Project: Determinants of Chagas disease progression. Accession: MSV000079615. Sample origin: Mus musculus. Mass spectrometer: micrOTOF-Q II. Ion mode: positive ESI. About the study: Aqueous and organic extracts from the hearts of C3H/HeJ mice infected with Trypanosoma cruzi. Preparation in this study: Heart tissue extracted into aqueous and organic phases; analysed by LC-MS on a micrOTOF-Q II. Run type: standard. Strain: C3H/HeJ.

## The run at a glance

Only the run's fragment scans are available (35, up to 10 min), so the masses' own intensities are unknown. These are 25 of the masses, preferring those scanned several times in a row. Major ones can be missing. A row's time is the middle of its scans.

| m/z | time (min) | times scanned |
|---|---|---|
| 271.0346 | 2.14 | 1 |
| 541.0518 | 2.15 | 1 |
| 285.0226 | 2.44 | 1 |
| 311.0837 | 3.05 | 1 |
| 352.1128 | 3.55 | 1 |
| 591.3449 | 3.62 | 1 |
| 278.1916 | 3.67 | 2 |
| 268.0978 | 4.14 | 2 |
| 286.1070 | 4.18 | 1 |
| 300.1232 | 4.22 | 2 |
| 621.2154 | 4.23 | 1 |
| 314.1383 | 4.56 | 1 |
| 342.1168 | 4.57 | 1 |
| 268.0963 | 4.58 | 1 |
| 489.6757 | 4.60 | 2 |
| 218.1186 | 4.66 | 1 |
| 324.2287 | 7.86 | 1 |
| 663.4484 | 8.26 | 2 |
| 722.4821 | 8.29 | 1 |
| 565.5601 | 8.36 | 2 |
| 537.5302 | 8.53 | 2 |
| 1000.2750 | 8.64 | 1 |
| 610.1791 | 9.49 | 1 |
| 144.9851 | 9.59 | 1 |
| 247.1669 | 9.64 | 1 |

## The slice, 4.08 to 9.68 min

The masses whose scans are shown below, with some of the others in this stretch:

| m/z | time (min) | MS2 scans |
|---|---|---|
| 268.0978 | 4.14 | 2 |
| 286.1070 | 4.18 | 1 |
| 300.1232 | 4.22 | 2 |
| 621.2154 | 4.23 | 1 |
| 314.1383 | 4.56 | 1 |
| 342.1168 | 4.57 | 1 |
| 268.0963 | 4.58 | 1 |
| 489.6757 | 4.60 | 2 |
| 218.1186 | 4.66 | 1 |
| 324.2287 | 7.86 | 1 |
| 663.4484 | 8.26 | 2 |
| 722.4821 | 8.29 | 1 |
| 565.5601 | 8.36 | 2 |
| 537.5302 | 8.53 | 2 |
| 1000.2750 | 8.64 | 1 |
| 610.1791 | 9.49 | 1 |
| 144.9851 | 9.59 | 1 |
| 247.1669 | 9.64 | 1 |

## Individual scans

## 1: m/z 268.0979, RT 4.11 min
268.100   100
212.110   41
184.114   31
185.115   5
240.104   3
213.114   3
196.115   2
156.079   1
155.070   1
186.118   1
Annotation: The ion is C16H14NO3+. A better scan would help confirm this.

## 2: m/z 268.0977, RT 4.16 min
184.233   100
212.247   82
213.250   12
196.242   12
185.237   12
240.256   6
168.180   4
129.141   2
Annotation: Tentative composition C16H14NO3+. A better scan would help confirm this.

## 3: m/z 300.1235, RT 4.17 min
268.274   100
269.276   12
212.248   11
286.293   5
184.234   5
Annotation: The ion is C17H18NO4+. A better scan would help confirm this. Much of the strong signal is not assigned to this ion.

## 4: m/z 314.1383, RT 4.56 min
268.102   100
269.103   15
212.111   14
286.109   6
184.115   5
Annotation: Tentative composition C18H20NO4+. This ion alone may not settle the call. Much of the strong signal is not assigned to this ion.

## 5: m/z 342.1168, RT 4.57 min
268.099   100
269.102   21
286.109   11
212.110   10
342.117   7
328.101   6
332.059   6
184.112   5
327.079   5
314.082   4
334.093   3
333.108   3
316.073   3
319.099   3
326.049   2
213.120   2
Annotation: Ranked ion formulas (unconfirmed): C19H17FNO4+, score 0.23.

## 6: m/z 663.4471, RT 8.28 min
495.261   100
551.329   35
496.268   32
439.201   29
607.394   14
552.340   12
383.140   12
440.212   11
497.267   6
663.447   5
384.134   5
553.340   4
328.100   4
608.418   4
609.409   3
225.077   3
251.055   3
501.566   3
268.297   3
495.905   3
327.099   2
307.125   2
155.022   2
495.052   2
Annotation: [M+H]+ of C42H63O4P, probably Tris(2,4-di-tert-butylphenyl)phosphate, CC(C)(C)c1ccc(OP(=O)(Oc2ccc(C(C)(C)C)cc2C(C)(C)C)Oc2ccc(C(C)(C)C)cc2C(C)(C)C)c(C(C)(C)C)c1. Likely class: Organic phosphoric acids and derivatives.
Ranked candidates for C42H63O4P [M+H]+:
  Tris(2,4-di-tert-butylphenyl)phosphate, CC(C)(C)c1ccc(OP(=O)(Oc2ccc(C(C)(C)C)cc2C(C)(C)C)Oc2ccc(C(C)(C)C)cc2C(C)(C)C)c(C(C)(C)C)c1, p=0.83
  not listed, p=0.17
Peaks:
  383.140 C22H24O4P+
  439.201 C26H32O4P+
  495.261 C30H40O4P+
  551.329 C34H48O4P+
  553.340 C34H50O4P+
  607.394 C38H56O4P+ (loss of C4H8)
  663.447 C42H64O4P+ (precursor)

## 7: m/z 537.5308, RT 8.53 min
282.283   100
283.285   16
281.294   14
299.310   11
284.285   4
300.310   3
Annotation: Tentatively N-[2-(hexadecanoylamino)ethyl]hexadecanamide, CCCCCCCCCCCCCCCC(=O)NCCNC(=O)CCCCCCCCCCCCCCC or a related isomer (C34H68N2O2, [M+H]+). Likely class: Fatty Acyls.
Peaks:
  281.294 C18H37N2+
  282.283 C18H36NO+

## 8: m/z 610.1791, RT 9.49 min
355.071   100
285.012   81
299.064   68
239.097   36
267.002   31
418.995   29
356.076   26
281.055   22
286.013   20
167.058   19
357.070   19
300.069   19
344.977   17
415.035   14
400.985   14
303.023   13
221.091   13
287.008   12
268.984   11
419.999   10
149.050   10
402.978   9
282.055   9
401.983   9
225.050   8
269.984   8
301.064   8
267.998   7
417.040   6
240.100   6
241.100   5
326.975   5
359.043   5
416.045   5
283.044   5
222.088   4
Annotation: Reads as siloxane background ion.

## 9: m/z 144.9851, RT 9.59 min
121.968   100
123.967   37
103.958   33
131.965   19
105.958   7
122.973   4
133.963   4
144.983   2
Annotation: Reads as inorganic or metal-containing ion.

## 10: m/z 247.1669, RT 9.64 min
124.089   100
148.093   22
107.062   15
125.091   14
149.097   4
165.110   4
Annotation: Tentative composition C16H23O2+.

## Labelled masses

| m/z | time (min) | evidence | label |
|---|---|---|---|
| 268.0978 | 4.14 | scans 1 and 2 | probably C16H14NO3+ |
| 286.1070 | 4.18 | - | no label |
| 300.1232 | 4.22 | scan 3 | probably C17H18NO4+ (the spectrum may be mixed) |
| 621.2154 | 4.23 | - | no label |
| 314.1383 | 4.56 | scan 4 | tentatively C18H20NO4+ (the spectrum may be mixed) |
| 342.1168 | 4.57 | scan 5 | no label |
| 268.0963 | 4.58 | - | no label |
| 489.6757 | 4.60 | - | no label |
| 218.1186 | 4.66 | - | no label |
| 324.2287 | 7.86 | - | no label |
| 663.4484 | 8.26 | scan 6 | likely Tris(2,4-di-tert-butylphenyl)phosphate, C42H63O4P [M+H]+, usually a lab contaminant |
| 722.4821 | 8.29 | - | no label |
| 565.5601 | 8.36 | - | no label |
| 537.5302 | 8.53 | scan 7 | tentatively N-[2-(hexadecanoylamino)ethyl]hexadecanamide or an isomer, C34H68N2O2 [M+H]+, usually a lab contaminant |
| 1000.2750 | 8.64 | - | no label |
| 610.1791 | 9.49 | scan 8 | probably a siloxane background ion |
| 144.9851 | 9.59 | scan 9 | probably an inorganic or metal-containing ion |
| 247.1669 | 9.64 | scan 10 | tentatively C16H23O2+ |